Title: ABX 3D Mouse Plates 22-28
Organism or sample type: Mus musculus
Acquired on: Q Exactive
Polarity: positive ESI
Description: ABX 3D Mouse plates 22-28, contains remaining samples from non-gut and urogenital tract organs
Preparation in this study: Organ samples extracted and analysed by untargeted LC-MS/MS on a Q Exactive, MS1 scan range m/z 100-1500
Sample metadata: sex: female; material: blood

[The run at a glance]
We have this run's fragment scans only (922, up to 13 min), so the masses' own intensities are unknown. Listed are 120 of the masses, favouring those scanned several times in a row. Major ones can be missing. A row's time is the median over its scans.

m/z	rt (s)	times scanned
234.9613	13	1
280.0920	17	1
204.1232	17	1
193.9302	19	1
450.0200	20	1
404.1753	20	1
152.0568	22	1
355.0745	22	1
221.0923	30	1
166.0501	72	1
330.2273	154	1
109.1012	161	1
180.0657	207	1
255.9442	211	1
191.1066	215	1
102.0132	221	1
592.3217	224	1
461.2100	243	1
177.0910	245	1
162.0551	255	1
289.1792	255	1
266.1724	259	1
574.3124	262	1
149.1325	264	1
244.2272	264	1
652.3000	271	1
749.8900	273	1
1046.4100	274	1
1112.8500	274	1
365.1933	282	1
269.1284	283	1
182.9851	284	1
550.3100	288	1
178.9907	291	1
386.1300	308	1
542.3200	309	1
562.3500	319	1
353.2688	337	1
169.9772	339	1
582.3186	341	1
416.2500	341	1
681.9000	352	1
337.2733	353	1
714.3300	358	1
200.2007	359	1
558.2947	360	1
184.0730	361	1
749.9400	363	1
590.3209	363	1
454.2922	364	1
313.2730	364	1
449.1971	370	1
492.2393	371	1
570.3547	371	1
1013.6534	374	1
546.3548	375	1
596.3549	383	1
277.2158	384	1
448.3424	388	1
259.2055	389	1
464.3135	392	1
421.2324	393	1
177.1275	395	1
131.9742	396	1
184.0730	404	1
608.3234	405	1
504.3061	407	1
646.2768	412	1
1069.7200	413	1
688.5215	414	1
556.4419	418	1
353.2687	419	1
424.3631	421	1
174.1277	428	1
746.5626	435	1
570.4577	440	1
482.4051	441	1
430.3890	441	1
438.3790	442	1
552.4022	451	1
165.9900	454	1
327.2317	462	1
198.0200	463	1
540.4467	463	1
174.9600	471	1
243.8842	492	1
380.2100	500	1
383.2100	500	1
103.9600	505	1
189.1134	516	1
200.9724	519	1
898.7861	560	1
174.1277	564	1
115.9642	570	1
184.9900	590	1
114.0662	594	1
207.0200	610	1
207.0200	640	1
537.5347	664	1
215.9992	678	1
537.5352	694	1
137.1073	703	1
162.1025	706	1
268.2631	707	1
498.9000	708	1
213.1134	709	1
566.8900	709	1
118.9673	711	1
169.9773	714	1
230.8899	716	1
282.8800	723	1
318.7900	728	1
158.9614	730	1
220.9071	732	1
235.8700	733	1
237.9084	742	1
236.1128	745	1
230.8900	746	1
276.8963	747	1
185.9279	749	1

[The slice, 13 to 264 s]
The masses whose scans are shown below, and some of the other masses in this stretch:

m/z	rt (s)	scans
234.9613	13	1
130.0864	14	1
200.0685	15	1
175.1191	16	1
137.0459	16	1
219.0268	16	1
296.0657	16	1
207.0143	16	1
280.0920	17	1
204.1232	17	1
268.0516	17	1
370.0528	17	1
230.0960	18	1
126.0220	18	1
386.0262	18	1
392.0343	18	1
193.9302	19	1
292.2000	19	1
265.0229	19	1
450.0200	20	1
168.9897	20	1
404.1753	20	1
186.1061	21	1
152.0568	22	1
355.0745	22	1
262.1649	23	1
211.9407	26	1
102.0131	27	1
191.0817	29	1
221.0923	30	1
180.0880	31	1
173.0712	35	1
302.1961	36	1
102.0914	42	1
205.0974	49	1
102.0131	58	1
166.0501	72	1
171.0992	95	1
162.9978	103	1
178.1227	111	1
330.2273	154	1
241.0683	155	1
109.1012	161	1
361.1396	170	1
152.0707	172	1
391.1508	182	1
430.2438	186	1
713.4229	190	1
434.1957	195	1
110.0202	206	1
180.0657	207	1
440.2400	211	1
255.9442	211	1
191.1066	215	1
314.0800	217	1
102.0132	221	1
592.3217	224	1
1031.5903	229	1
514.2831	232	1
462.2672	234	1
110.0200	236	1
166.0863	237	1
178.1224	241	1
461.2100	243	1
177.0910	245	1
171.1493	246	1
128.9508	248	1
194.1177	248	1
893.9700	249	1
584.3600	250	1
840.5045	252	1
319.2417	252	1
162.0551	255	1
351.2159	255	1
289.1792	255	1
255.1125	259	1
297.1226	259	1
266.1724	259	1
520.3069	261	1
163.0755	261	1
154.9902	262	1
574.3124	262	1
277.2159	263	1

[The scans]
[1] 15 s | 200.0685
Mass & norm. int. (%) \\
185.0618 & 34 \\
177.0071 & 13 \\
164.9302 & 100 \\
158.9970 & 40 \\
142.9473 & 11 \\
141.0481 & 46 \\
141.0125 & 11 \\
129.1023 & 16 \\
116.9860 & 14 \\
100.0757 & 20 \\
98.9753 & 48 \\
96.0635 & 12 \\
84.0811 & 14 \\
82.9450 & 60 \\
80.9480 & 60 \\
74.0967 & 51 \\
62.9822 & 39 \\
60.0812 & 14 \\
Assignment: Ion formula C7H15KNO3+; adduct and structure open. This ion alone may not settle the call.

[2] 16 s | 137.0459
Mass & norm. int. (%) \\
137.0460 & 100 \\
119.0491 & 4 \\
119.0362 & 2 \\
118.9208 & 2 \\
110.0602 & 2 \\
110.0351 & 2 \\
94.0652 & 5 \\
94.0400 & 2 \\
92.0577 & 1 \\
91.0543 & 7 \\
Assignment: Likely formula C5H4N4O ([M+H]+, ion C5H5N4O+).

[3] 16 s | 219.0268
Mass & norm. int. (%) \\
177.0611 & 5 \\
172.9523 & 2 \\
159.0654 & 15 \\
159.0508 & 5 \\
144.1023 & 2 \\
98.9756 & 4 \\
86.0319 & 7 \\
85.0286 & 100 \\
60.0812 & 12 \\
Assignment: Small ions: 85.0286 C4H5O2+.

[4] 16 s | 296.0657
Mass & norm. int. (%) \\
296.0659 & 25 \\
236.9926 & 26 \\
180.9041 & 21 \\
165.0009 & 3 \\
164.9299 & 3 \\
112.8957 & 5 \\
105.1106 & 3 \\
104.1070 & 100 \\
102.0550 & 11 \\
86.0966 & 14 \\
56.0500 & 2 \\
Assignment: Likely Glycero-3-phosphocholine, C[N+](C)(C)CCOP(=O)([O-])OCC(O)CO (C8H20NO6P, [M+K]+). (p = 0.90).
Peaks:
- 86.0966 C5H12N+
- 102.0550 C4H8NO2+
- 104.1070 C5H14NO+ choline
- 236.9926 C5H11KO6P+
- 296.0659 precursor
Chance of each structure for C8H20NO6P [M+K]+:
- Glycero-3-phosphocholine, C[N+](C)(C)CCOP(=O)([O-])OCC(O)CO, p=90%
- not listed, p=10%

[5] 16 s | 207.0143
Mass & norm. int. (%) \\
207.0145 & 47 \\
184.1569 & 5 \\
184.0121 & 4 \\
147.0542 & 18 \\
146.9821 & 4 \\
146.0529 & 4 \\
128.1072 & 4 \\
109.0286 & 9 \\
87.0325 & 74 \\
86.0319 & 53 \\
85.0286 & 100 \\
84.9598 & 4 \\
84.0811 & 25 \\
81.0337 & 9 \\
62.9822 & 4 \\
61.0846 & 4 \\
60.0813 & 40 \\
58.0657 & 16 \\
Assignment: Not annotated.

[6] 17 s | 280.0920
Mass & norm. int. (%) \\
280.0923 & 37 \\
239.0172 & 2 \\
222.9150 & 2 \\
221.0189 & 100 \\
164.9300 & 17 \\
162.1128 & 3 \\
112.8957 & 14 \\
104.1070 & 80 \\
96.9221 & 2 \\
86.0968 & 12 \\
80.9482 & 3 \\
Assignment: Appears at about the same time as scan 4, and the two masses fit one molecule, C8H20NO6P, as [M+K]+ there and [M+Na]+ here. [M+Na]+ of C8H20NO6P: Glycero-3-phosphocholine, C[N+](C)(C)CCOP(=O)([O-])OCC(O)CO. (p = 0.96).
Peaks:
- 86.0968 C5H12N+
- 104.1070 C5H14NO+ choline
- 221.0189 C5H11NaO6P+
- 280.0923 precursor
Chance of each structure for C8H20NO6P [M+Na]+:
- Glycero-3-phosphocholine, C[N+](C)(C)CCOP(=O)([O-])OCC(O)CO, p=96%
- not listed, p=4%

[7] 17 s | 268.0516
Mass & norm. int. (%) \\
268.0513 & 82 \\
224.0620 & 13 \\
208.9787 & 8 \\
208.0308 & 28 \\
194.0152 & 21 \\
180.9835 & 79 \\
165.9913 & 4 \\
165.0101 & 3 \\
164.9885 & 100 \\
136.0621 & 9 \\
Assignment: Likely Ergothioneine, C[N+](C)(C)C(Cc1cnc([S-])[nH]1)C(=O)O (C9H15N3O2S, [M+K]+). This ion alone may not settle the call. (p = 0.71).
Peaks:
- 164.9885 C5H6KN2S+
- 180.9835 C5H6KN2OS+
- 194.0152 C6H9KN3S+
- 208.0308 C7H11KN3S+
- 208.9787 C6H6KN2O2S+
- 224.0620 C8H15KN3S+
- 268.0513 precursor

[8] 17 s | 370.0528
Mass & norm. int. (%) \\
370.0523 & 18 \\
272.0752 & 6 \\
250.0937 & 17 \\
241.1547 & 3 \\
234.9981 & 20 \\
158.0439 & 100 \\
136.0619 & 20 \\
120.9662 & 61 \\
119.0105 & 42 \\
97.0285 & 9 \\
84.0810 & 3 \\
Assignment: Level 2: adenosine 5'-monophosphate | C10H14N5O7P | [M+Na]+ | Nc1ncnc2c1ncn2C1OC(COP(=O)(O)O)C(O)C1O.
Peaks:
- 97.0285 C5H5O2+
- 119.0105 C5H4NaO2+
- 136.0619 C5H6N5+ protonated adenine
- 370.0523 precursor

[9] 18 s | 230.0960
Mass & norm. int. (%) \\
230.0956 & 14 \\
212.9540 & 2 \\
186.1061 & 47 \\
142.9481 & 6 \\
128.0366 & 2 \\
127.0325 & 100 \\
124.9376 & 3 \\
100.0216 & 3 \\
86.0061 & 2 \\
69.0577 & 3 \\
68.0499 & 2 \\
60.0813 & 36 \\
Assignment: Appears at about the same time as scan 7, and the two masses fit one molecule, C9H15N3O2S, as [M+K]+ there and [M+H]+ here. Putatively Ergothioneine (C9H15N3O2S, [M+H]+): C[N+](C)(C)C(Cc1c[nH]c(=S)[nH]1)C(=O)[O-].
Peaks:
- 60.0813 C3H10N+ protonated trimethylamine
- 68.0499 C4H6N+
- 86.0061 C3H4NS+
- 100.0216 C4H6NS+
- 127.0325 C5H7N2S+
- 186.1061 C8H16N3S+
- 230.0956 precursor

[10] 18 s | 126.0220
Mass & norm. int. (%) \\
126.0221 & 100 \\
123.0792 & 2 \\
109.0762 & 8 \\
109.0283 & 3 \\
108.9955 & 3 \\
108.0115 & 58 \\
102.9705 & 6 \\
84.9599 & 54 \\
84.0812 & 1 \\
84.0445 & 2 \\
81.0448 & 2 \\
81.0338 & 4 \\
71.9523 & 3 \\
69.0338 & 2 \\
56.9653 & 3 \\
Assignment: [M+H]+ of C2H7NO3S: Taurine, NCCS(=O)(=O)O.

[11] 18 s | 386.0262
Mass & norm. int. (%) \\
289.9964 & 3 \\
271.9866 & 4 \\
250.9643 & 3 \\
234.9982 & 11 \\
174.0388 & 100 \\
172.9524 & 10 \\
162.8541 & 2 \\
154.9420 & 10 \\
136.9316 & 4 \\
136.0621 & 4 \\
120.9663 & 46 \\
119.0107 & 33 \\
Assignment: Appears at about the same time as scan 8, and together they fit one molecule, C10H14N5O7P, as [M+Na]+ there and [M+K]+ here. The ion is then C10H14KN5O7P+.

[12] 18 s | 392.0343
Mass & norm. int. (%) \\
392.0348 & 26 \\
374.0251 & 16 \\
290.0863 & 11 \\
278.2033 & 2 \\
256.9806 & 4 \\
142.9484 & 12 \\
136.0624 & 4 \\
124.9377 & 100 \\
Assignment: Appears at about the same time as scan 8, and the two masses fit one molecule, C10H14N5O7P, as [M+Na]+ there and [M+2Na-H]+ here. Without that clue: Losses from the precursor: H2O to 374.0251.

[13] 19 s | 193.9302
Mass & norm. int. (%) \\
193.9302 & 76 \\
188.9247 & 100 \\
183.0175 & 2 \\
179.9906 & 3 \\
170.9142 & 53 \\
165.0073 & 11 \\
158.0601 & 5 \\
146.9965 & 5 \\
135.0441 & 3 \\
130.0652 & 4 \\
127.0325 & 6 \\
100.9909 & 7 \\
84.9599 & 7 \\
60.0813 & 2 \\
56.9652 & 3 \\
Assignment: Likely inorganic or metal-containing ion. (p = 0.80)

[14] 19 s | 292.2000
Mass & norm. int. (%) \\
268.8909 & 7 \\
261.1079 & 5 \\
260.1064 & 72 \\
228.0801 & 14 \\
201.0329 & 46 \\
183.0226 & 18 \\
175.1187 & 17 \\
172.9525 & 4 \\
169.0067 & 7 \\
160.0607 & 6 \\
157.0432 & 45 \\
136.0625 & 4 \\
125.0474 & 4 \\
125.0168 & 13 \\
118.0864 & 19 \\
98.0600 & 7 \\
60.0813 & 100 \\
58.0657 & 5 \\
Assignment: Small ions: 118.0864 C5H12NO2+, 98.0600 C5H8NO+, 60.0813 C3H10N+.

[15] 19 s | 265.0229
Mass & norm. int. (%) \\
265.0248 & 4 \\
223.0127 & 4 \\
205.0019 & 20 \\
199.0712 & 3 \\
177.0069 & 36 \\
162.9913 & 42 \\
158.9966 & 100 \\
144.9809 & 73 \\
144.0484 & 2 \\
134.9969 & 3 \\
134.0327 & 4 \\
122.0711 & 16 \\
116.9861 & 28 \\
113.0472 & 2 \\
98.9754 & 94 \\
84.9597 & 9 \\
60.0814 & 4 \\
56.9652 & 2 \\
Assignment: Probably not a sample metabolite as such: calcium adduct ion, CaC7H13O8+. (p = 0.92)

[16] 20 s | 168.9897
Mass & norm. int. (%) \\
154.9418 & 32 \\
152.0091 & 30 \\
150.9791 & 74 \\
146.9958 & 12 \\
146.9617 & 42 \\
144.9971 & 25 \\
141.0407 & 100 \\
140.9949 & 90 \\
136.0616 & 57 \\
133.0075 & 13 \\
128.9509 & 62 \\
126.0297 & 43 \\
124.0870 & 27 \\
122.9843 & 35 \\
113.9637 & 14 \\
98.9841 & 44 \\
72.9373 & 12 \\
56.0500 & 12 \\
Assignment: Likely formula C3H5O6P ([M+H]+, ion C3H6O6P+).

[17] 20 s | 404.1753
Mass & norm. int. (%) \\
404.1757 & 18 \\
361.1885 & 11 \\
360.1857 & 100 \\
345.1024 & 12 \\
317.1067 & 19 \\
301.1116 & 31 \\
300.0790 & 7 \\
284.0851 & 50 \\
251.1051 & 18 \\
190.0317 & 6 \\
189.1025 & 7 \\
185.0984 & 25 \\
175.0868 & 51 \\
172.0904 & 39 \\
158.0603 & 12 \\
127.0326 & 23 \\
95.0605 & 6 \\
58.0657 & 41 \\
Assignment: Candidate ion formulas, none certain: C19H26N5O3S+ 0.24. Losses from the precursor: CO2 to 360.1857, C3H9N to 345.1024. Small ions: 95.0605 C5H7N2+, 58.0657 C3H8N+.

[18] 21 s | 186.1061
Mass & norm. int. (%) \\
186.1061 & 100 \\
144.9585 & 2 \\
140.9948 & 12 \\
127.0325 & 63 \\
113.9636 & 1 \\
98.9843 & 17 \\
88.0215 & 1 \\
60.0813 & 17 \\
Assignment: Ion formula C8H16N3S+; adduct and structure open. This scan alone may not settle the call. (p = 0.98).
Peaks:
- 60.0813 C3H10N+
- 127.0325 C5H7N2S+
- 186.1061 precursor
Chance of each structure for C8H16N3S [M]+:
- C[N+](C)(C)CCc1c[nH]c(=S)[nH]1, p=23%
- not listed, p=77%

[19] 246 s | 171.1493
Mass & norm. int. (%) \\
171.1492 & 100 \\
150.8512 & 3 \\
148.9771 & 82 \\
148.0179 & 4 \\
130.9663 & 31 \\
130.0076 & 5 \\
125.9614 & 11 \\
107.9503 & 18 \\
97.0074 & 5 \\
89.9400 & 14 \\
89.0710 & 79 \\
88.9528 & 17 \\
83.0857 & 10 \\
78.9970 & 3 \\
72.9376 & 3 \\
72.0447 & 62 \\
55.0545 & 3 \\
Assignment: Tentative composition C9H19N2O+.

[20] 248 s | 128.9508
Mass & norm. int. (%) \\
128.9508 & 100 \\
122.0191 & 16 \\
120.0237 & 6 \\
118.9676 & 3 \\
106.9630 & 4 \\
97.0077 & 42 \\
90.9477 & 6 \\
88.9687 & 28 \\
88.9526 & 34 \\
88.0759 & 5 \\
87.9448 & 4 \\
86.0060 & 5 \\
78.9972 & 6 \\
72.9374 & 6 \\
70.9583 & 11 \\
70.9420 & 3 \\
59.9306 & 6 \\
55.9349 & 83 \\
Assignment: Likely inorganic or metal-containing ion. (p = 0.80)

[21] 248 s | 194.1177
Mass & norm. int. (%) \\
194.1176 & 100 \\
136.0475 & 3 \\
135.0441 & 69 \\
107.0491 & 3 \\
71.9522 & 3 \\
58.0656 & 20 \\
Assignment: [M]+ of C11H16NO2; best candidate, uncertain: (4-carboxyphenyl)methyl-trimethylazanium, C[N+](C)(C)Cc1ccc(C(=O)O)cc1. (p = 0.58).
Peaks:
- 58.0656 C3H8N+
- 107.0491 C7H7O+
- 135.0441 C8H7O2+
- 194.1176 precursor
Chance of each structure for C11H16NO2 [M]+:
- (4-carboxyphenyl)methyl-trimethylazanium, C[N+](C)(C)Cc1ccc(C(=O)O)cc1, p=58%
- (3-carboxyphenyl)methyl-trimethylazanium, C[N+](C)(C)Cc1cccc(C(=O)O)c1, p=6%
- not listed, p=36%

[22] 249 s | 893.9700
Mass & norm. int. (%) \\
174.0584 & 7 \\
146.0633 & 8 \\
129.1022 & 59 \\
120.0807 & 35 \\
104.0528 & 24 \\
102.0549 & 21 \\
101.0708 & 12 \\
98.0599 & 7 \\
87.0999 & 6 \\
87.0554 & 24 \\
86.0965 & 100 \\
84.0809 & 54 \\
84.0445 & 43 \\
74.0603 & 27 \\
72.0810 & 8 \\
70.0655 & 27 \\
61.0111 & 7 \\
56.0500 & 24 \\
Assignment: Small ions: 129.1022 C6H13N2O+, 120.0807 C8H10N+, 102.0549 C4H8NO2+, 101.0708 C4H9N2O+, 87.0554 C3H7N2O+, 86.0965 C5H12N+, 84.0809 C5H10N+, 84.0445 C4H6NO+, 74.0603 C3H8NO+, 72.0810 C4H10N+, 70.0655 C4H8N+, 56.0500 C3H6N+.

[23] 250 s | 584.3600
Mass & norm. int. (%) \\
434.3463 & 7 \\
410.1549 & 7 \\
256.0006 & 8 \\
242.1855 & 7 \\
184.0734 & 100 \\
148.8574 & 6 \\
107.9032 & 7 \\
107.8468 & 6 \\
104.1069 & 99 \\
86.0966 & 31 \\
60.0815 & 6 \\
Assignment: Candidate ion formulas, none certain: C34H50NO7+ 0.14. Small ions: 104.1069 C5H14NO+, 86.0966 C5H12N+, 60.0815 C3H10N+.

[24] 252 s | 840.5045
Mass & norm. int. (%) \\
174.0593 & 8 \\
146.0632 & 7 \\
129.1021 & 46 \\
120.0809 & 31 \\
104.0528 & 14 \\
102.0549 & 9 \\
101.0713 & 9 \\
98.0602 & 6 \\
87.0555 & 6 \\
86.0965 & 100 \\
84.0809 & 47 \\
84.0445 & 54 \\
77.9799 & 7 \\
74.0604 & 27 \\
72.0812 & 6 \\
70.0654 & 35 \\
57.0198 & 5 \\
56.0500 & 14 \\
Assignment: Small ions: 120.0809 C8H10N+, 102.0549 C4H8NO2+, 101.0713 C4H9N2O+, 98.0602 C5H8NO+, 87.0555 C3H7N2O+, 86.0965 C5H12N+, 84.0809 C5H10N+, 84.0445 C4H6NO+, 74.0604 C3H8NO+, 72.0812 C4H10N+, 70.0654 C4H8N+, 56.0500 C3H6N+.

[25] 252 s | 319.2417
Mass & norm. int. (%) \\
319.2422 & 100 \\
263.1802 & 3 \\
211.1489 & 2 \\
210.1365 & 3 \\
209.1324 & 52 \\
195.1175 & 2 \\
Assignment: Tentative composition C24H31+. Possibly formed in the source. (p = 0.70).
Peaks:
- 209.1324 C16H17+
- 211.1489 C16H19+
- 263.1802 C20H23+
- 319.2422 precursor

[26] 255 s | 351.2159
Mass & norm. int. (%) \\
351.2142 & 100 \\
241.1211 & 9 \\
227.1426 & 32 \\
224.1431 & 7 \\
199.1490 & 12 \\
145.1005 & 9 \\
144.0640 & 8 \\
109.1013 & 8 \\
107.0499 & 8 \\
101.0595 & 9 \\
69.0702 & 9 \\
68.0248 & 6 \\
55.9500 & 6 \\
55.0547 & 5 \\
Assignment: Small ions: 145.1005 C11H13+, 109.1013 C8H13+, 107.0499 C7H7O+, 69.0702 C5H9+, 55.0547 C4H7+.

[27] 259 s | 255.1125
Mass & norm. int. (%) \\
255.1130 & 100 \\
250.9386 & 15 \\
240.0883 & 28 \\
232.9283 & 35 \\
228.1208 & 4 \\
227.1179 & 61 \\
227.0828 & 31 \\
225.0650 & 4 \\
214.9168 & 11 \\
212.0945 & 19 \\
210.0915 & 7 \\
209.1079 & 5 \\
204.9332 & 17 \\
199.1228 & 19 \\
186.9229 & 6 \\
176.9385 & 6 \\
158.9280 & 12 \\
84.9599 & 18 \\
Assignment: Likely formula C15H14N2O2 ([M+H]+, ion C15H15N2O2+).

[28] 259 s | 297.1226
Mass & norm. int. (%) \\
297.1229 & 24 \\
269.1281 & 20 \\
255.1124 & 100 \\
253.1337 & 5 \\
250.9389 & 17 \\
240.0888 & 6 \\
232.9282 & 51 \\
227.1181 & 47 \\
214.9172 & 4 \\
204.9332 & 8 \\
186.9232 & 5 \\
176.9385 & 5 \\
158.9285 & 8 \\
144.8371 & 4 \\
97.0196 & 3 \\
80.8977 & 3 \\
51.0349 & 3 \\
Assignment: Tentative composition C17H17N2O3+. This ion alone may not settle the call. (p = 0.68).
Peaks:
- 227.1181 C14H15N2O+
- 253.1337 C16H17N2O+
- 255.1124 C15H15N2O2+
- 269.1281 C16H17N2O2+
- 297.1229 precursor

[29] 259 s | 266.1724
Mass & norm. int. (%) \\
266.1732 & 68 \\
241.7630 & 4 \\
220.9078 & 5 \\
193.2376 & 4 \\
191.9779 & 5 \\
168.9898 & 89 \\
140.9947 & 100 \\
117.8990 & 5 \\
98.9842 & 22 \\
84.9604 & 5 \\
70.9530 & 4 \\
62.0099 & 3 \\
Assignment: Tentative composition C13H25NNaO3+. This ion alone may not settle the call.

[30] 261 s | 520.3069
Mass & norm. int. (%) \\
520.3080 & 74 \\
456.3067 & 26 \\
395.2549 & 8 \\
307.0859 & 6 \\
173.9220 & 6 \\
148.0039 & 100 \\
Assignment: Tentative composition C27H47NNaO5S+. (p = 0.88).
Peaks:
- 456.3067 C26H43NNaO4+
- 520.3080 precursor
Chance of each structure for C27H47NO5S [M+Na]+:
- CC(CCCC(=O)NCCS(=O)(=O)O)C1CCC2C3CCC4CC(O)CCC4(C)C3CCC12C (in silico), p=6%
- CC1CCC2(C)C(C1)CC(O)C1C2CCC2(C)C(C(C)CCC(=O)NCCS(=O)(=O)O)CCC12, p=6%
- CC(CCC(=O)NCCS(=O)(=O)O)C1CCC2C3CC(C)C4CC(O)CCC4(C)C3CCC12C, p=4%
- CC(CC(C)C1CCC2C3CCC4CC(O)CCC4(C)C3CCC12C)C(=O)NCCS(=O)(=O)O, p=4%
- not listed, p=80%

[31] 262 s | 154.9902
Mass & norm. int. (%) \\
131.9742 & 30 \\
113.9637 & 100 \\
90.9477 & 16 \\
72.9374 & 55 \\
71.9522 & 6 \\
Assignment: Likely inorganic or metal-containing ion. (p = 0.80)

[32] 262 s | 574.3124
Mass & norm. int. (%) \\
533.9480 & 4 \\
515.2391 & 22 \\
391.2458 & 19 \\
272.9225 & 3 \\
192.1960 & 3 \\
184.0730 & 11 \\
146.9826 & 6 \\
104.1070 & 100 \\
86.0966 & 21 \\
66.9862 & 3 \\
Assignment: Tentatively the lipid LPC 18:2;O2 (C26H50NO9P, [M+Na]+). (p = 0.80).
Peaks:
- 86.0966 C5H12N+
- 104.1070 C5H14NO+
- 146.9826 C2H5NaO4P+
- 391.2458 C21H36NaO5+
- 515.2391 C23H41NaO9P+

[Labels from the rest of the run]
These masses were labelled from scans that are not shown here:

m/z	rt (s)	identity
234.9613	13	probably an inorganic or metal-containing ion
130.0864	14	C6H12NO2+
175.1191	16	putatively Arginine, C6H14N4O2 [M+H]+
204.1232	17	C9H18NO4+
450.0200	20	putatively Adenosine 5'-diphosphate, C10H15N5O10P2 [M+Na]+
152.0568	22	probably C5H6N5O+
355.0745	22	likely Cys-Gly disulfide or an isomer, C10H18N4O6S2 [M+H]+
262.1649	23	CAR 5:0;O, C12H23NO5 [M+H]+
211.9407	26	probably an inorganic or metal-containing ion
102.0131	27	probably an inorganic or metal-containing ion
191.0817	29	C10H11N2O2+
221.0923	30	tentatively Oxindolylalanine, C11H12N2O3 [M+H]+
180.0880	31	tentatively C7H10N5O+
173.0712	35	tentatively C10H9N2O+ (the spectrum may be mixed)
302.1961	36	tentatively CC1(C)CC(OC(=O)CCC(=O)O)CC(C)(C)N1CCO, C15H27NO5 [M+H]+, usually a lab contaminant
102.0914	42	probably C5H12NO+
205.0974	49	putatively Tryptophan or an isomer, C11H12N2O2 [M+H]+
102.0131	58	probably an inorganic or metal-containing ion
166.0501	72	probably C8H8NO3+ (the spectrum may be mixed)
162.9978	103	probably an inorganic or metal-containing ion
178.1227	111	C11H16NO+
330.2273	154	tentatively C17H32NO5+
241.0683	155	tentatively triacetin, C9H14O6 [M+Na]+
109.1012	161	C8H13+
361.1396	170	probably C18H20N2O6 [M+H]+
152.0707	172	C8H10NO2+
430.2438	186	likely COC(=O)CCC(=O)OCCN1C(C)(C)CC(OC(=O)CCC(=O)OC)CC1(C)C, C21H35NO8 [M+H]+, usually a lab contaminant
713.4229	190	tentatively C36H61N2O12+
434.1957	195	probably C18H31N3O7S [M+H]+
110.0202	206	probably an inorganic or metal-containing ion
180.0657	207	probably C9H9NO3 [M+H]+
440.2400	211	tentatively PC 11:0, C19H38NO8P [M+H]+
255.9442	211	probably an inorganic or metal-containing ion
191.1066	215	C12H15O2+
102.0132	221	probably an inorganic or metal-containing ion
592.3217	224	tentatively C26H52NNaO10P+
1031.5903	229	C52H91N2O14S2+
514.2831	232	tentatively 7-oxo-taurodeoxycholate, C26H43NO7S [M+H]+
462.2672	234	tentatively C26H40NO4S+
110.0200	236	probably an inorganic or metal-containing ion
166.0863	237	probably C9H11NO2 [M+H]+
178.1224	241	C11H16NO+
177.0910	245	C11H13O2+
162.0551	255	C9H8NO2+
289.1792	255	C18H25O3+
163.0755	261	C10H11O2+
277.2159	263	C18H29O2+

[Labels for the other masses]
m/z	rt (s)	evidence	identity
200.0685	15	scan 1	probably C7H15KNO3+
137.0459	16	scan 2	probably C5H4N4O [M+H]+
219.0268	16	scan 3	no label
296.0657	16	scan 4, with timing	probably [M+K]+ of the molecule that gives 280.0920 (Glycero-3-phosphocholine)
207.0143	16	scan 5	no label
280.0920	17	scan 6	Glycero-3-phosphocholine, C8H20NO6P [M+Na]+
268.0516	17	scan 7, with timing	probably [M+K]+ of the molecule that gives 230.0960 (putatively Ergothioneine)
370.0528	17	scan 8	putatively adenosine 5'-monophosphate, C10H14N5O7P [M+Na]+
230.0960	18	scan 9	putatively Ergothioneine, C9H15N3O2S [M+H]+
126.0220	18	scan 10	likely Taurine, C2H7NO3S [M+H]+
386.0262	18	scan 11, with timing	probably [M+K]+ of the molecule that gives 370.0528 (putatively adenosine 5'-monophosphate)
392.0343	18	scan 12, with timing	probably [M+2Na-H]+ of the molecule that gives 370.0528 (putatively adenosine 5'-monophosphate)
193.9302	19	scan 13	probably an inorganic or metal-containing ion
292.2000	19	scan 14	no label
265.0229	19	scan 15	probably a calcium adduct ion
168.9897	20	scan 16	probably C3H5O6P [M+H]+
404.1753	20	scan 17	no label
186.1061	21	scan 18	probably C8H16N3S+
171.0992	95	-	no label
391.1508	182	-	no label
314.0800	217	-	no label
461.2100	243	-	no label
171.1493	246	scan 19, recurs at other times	tentatively C9H19N2O+ (perhaps background, or a peak's tail)
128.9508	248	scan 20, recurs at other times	probably an inorganic or metal-containing ion (perhaps background, or a peak's tail)
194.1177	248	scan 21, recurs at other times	tentatively (4-carboxyphenyl)methyl-trimethylazanium, C11H16NO2 [M]+, usually a lab contaminant (perhaps background, or a peak's tail)
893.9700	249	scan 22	no label
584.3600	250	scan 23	no label
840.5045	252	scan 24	no label
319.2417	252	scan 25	tentatively C24H31+
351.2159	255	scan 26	no label
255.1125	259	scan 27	probably C15H14N2O2 [M+H]+
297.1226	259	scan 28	tentatively C17H17N2O3+
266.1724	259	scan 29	tentatively C13H25NNaO3+
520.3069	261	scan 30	tentatively C27H47NNaO5S+
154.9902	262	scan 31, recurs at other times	probably an inorganic or metal-containing ion (perhaps background, or a peak's tail)
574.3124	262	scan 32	tentatively LPC 18:2;O2, C26H50NO9P [M+Na]+

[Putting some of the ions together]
- At 17 s, 2 masses probably come from one molecule, Glycero-3-phosphocholine (C8H20NO6P): 280.0920 [M+Na]+ and 296.0657 [M+K]+.
- At 17 s, 3 masses probably come from one molecule, putatively adenosine 5'-monophosphate (C10H14N5O7P): 370.0528 [M+Na]+, 386.0262 [M+K]+ and 392.0343 [M+2Na-H]+.
- At 18 s, 2 masses probably come from one molecule, putatively Ergothioneine (C9H15N3O2S): 230.0960 [M+H]+ and 268.0516 [M+K]+.